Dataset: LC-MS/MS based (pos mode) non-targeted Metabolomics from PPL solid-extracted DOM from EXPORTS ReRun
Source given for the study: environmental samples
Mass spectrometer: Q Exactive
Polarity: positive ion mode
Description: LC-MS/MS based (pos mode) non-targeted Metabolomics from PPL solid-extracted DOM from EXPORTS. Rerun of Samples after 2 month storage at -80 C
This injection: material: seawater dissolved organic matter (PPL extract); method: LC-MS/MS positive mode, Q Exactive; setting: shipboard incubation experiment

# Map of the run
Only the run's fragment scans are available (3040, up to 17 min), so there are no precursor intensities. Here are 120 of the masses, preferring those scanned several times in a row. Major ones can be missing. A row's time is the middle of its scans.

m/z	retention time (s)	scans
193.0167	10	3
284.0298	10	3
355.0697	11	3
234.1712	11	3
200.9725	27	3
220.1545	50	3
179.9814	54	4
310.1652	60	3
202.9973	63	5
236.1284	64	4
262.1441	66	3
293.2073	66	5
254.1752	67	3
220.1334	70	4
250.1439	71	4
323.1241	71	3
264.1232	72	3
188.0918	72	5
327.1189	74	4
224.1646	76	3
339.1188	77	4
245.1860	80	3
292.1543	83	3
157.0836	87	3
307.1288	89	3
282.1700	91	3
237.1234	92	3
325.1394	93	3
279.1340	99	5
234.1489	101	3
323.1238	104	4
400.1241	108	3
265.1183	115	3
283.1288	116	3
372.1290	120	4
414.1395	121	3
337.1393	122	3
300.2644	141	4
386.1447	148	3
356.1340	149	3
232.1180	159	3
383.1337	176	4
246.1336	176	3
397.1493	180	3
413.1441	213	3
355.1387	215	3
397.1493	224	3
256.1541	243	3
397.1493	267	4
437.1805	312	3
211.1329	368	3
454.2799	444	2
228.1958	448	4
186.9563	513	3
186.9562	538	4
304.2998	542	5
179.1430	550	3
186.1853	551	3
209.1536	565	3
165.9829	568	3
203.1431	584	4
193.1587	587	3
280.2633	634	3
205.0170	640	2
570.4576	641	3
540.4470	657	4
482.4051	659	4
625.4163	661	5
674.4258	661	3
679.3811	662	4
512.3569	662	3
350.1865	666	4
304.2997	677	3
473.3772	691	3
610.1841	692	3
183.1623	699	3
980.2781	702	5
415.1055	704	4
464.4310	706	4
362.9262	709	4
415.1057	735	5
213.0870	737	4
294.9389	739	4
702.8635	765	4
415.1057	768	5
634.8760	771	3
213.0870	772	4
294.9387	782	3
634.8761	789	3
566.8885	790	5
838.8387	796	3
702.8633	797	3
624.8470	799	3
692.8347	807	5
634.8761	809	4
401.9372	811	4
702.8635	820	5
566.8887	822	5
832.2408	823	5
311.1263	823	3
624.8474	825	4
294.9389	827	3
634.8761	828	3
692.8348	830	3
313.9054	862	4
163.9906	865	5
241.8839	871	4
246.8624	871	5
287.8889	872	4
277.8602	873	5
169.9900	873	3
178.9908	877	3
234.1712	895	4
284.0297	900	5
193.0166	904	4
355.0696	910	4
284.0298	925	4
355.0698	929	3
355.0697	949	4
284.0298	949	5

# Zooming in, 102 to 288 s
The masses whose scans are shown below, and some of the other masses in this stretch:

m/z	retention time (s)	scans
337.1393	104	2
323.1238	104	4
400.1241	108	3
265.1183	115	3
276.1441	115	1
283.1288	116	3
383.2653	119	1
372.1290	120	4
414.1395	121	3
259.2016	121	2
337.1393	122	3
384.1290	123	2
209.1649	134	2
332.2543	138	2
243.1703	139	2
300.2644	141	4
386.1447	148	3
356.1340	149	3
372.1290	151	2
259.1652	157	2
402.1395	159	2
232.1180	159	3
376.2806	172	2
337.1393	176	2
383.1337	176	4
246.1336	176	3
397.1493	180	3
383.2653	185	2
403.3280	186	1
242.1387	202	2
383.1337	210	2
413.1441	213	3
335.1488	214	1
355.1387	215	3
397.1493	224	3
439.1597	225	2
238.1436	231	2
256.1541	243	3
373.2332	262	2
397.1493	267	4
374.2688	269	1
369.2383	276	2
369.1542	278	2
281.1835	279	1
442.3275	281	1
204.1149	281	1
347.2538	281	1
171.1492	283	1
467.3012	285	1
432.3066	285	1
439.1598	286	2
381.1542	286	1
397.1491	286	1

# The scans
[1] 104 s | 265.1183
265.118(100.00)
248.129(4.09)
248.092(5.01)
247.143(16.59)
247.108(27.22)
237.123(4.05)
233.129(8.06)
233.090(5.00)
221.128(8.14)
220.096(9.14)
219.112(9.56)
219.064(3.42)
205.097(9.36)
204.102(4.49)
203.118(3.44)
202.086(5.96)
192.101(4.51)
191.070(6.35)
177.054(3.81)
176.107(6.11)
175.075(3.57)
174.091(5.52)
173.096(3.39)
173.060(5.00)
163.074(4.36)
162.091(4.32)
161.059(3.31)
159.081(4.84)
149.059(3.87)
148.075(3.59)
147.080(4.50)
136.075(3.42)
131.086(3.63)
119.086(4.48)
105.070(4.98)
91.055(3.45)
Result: Assigned ions: 247.108 C13H15N2O3+, 205.097 C11H13N2O2+. The ion is C13H17N2O4+. Estimated probability 0.99.

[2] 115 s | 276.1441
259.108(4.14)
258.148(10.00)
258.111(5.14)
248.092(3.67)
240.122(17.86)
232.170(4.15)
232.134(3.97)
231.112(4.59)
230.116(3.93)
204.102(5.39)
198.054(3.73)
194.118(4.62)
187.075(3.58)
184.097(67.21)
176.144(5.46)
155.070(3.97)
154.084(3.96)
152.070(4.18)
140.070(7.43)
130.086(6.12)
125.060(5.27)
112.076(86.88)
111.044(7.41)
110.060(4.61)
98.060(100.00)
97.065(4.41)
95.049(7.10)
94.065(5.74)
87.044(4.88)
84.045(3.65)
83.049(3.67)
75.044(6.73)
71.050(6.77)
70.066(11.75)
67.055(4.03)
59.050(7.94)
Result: Peaks explained: 112.076 C6H10NO+, 98.060 C5H8NO+. Likely formula C12H21NO6 ([M+H]+, ion C12H22NO6+). Estimated probability 0.84.

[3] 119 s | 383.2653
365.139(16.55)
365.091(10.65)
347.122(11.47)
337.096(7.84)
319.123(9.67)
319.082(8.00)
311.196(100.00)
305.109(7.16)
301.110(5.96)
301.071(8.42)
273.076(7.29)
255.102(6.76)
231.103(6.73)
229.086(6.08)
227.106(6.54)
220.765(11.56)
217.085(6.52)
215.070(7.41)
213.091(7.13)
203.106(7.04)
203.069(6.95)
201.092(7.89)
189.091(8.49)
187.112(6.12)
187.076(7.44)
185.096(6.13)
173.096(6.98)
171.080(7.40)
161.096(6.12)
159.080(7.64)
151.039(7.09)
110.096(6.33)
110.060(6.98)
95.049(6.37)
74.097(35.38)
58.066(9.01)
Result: Ion formula probably C19H35N4O4+. This ion alone may not settle the call. Estimated probability 0.58.

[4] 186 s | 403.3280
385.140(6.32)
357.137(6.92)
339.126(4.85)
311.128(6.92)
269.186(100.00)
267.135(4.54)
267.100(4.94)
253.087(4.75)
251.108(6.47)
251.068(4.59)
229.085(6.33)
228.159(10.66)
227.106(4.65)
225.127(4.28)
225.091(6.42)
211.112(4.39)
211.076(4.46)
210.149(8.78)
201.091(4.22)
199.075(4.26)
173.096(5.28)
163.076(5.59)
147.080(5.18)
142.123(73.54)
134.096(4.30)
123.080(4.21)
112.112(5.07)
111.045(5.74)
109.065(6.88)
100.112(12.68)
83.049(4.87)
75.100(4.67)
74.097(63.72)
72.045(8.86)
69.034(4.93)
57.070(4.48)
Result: Fragments with one fitting formula: 142.123 C8H16NO+, 111.045 C6H7O2+, 109.065 C7H9O+, 100.112 C6H14N+, 74.097 C4H12N+.

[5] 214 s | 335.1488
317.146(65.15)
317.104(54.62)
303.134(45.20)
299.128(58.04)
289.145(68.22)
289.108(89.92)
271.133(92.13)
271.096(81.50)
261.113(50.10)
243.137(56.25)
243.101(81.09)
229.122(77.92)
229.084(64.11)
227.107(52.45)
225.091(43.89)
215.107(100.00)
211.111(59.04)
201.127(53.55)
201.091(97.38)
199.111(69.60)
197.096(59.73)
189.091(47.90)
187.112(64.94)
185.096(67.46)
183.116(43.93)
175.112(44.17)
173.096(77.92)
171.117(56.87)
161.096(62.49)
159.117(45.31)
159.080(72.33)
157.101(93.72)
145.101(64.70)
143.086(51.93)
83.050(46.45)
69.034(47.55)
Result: Assigned product ions: 289.108 C16H17O5+, 271.133 C17H19O3+, 271.096 C16H15O4+, 215.107 C14H15O2+, 201.091 C13H13O2+, 157.101 C12H13+. Likely formula C18H22O6 ([M+H]+, ion C18H23O6+). Estimated probability 0.84.

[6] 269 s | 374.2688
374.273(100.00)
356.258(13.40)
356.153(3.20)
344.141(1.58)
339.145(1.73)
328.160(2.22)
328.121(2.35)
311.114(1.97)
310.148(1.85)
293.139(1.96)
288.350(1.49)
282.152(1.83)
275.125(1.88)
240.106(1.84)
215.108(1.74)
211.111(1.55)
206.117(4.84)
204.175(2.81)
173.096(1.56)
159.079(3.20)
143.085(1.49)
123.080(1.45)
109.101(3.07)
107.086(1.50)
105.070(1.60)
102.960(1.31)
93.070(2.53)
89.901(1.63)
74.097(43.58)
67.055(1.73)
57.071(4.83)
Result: Losses from the precursor: H2O to 356.258. Fragments with one fitting formula: 109.101 C8H13+, 93.070 C7H9+, 74.097 C4H12N+.

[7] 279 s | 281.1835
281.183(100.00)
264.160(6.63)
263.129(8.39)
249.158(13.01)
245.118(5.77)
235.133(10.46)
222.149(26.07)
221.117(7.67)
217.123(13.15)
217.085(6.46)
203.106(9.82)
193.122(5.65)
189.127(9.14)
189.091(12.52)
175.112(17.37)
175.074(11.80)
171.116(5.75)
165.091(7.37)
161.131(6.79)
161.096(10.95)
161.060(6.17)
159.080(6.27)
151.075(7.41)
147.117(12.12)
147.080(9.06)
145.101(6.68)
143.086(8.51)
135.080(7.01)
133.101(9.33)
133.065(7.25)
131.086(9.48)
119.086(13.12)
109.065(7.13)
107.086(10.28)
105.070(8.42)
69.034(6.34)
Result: Ion formula probably C13H26N2NaO3+. This ion alone may not settle the call. Estimated probability 0.71.

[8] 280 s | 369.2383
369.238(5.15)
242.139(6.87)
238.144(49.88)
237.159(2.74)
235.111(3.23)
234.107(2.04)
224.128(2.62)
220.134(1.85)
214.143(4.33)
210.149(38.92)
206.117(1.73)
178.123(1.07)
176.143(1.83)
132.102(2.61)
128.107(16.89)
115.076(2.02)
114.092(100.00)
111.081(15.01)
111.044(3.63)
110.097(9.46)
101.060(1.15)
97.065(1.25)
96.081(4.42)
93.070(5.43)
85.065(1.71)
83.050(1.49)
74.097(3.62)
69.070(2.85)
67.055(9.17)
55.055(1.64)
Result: Assigned ions: 238.144 C13H20NO3+, 210.149 C12H20NO2+, 114.092 C6H12NO+. Likely formula C19H32N2O5 ([M+H]+, ion C19H33N2O5+). Estimated probability 0.84.

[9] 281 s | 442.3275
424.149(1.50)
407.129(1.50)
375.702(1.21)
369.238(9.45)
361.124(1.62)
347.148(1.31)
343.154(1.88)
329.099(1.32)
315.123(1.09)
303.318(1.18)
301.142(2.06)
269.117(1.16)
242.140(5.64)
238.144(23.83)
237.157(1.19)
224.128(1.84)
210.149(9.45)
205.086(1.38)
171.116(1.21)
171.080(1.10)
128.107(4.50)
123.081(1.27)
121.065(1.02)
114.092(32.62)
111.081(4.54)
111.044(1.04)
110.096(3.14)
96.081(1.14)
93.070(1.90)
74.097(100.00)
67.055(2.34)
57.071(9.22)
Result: Ion formula probably C23H44N3O5+. This ion alone may not settle the call. Estimated probability 0.72.

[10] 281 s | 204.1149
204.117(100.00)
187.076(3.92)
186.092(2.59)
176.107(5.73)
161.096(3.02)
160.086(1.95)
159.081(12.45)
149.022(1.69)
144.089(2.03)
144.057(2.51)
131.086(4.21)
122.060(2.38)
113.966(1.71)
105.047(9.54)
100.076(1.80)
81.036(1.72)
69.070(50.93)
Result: Ion formula probably C10H19ClNO+. This scan alone may not settle the call. Estimated probability 0.79.
Candidates for C10H18ClNO [M+H]+, with the chance of each: C=CCCC(=O)NCCCCCCl (in silico) 0.06; CC(C)=CC(=O)NCCCCCCl (in silico) 0.04; something else 0.90

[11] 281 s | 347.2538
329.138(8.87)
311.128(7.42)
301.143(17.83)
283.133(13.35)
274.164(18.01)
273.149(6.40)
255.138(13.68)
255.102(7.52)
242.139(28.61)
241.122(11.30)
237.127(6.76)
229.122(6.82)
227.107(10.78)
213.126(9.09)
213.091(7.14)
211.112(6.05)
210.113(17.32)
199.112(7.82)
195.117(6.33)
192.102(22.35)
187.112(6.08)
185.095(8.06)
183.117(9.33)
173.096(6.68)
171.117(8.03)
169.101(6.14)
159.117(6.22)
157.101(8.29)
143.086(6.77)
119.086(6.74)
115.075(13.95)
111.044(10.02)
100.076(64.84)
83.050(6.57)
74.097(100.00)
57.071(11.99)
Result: Tentative formulas, best first: C17H35N2O5+, score 0.17. Fragments with one fitting formula: 143.086 C11H11+, 115.075 C6H11O2+, 111.044 C6H7O2+, 100.076 C5H10NO+, 74.097 C4H12N+.

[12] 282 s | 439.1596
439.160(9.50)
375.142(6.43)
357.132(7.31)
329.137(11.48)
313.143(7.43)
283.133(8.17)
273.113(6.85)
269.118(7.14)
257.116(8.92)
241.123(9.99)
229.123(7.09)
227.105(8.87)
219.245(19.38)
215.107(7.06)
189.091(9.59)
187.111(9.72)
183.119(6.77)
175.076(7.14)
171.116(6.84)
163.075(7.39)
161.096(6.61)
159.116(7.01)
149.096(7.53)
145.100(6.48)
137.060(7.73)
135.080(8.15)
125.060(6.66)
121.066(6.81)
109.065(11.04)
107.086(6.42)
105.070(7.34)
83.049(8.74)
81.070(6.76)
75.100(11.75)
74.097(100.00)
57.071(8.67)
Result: Ion formula probably C21H27O10+. This scan alone may not settle the call. Much of the strong signal is not assigned to this ion.

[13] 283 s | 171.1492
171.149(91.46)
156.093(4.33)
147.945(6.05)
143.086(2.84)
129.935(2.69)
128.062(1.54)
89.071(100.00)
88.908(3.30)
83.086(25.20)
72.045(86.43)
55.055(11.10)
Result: Assigned ions: 89.071 C3H9N2O+, 72.045 C3H6NO+. Likely formula C9H18N2O ([M+H]+, ion C9H19N2O+). Estimated probability 0.90.
Candidates for C9H18N2O [M+H]+, with the chance of each: 3-Cyclohexyl-1,1-dimethylurea, CN(C)C(=O)NC1CCCCC1 0.14; something else 0.86

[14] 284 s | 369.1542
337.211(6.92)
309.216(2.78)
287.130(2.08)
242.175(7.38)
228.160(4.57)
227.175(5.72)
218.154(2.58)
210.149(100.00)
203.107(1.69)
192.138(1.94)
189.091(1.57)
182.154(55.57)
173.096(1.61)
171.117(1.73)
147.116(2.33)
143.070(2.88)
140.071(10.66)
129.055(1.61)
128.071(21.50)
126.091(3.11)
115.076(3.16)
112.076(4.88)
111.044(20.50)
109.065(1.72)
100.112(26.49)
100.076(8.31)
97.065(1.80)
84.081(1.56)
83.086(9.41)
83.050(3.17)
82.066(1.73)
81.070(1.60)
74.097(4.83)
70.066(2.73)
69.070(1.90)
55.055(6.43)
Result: Ion formula probably C18H25O8+. This scan alone may not settle the call. Much of the strong signal is not assigned to this ion.

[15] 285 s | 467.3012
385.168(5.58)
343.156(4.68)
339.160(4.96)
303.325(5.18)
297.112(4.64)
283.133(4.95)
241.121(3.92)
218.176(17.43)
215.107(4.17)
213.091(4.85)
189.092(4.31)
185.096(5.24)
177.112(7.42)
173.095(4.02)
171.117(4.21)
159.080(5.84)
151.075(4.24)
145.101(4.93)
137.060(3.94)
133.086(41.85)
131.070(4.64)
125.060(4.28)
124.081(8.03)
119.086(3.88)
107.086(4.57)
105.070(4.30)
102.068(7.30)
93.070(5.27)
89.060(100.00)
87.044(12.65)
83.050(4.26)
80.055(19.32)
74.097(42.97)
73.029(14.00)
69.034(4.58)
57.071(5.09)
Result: Fragments with one fitting formula: 159.080 C11H11O+, 133.086 C6H13O3+, 89.060 C4H9O2+, 87.044 C4H7O2+, 74.097 C4H12N+. Commonly read as 133.086 (polyethylene glycol unit), 89.060 (polyethylene glycol unit), though other structures fit.

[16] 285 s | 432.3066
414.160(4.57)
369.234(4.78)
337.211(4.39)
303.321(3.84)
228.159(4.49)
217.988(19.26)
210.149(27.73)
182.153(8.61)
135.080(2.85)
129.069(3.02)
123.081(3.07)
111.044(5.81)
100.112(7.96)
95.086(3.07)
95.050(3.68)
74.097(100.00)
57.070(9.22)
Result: Ion formula probably C21H42N3O6+. This scan alone may not settle the call. Estimated probability 0.75.

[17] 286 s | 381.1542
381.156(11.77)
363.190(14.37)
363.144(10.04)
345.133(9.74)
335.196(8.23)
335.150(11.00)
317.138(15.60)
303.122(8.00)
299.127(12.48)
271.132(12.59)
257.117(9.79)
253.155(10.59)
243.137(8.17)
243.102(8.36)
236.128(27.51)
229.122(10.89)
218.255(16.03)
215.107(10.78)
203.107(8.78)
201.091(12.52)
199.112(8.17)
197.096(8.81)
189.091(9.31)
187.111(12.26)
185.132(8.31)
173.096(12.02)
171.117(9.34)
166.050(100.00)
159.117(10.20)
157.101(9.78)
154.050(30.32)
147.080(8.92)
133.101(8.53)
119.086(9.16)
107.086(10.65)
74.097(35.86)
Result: The ion is C19H25O8+. This scan alone may not settle the call. Much of the strong signal is not assigned to this ion.

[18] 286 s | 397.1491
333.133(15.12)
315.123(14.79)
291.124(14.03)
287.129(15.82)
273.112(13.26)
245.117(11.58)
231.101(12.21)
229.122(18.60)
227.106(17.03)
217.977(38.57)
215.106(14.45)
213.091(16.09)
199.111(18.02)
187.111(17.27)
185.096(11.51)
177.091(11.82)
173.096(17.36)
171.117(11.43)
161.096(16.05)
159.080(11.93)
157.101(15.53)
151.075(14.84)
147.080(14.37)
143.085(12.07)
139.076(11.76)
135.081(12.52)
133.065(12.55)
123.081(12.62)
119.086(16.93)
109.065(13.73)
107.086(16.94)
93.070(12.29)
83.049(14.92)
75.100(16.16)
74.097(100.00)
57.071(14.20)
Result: Peaks explained: 229.122 C15H17O2+, 187.111 C13H15O+, 173.096 C12H13O+, 107.086 C8H11+. Likely formula C19H24O9 ([M+H]+, ion C19H25O9+). Estimated probability 0.93.

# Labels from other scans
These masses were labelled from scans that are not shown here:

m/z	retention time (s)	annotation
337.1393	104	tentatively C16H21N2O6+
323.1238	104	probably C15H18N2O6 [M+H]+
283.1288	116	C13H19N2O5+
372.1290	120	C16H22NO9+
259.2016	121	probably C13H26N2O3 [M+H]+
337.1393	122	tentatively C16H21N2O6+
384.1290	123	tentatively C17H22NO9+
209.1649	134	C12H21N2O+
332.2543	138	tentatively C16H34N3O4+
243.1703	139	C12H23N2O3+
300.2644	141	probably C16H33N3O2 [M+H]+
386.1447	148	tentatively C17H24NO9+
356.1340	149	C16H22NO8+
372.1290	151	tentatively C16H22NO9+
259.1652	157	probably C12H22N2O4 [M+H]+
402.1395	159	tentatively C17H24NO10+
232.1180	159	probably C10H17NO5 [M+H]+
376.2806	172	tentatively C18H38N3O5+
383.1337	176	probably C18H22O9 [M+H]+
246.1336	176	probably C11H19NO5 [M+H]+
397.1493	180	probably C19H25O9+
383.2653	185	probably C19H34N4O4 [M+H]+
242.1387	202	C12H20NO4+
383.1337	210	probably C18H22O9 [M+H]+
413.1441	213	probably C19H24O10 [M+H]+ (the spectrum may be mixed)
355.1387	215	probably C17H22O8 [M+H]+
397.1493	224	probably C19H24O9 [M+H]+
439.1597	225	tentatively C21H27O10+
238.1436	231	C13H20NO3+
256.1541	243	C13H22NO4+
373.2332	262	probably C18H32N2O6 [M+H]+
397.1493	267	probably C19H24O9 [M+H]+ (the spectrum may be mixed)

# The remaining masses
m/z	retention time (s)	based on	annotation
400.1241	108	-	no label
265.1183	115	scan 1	C13H17N2O4+
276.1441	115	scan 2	probably C12H21NO6 [M+H]+
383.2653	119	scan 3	tentatively C19H35N4O4+
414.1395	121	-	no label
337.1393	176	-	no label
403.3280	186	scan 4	no label
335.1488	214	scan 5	probably C18H22O6 [M+H]+
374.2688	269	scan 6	no label
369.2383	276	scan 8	probably C19H32N2O5 [M+H]+
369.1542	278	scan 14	tentatively C18H25O8+ (the spectrum may be mixed)
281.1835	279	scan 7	tentatively C13H26N2NaO3+
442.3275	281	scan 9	tentatively C23H44N3O5+
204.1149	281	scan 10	tentatively C10H19ClNO+
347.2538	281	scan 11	no label
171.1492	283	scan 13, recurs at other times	probably C9H18N2O [M+H]+ (perhaps background, or a peak's tail)
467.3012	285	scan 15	no label
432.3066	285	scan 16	tentatively C21H42N3O6+
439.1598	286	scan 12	tentatively C21H27O10+ (the spectrum may be mixed)
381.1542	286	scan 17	probably C19H25O8+ (the spectrum may be mixed)
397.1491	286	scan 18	probably C19H24O9 [M+H]+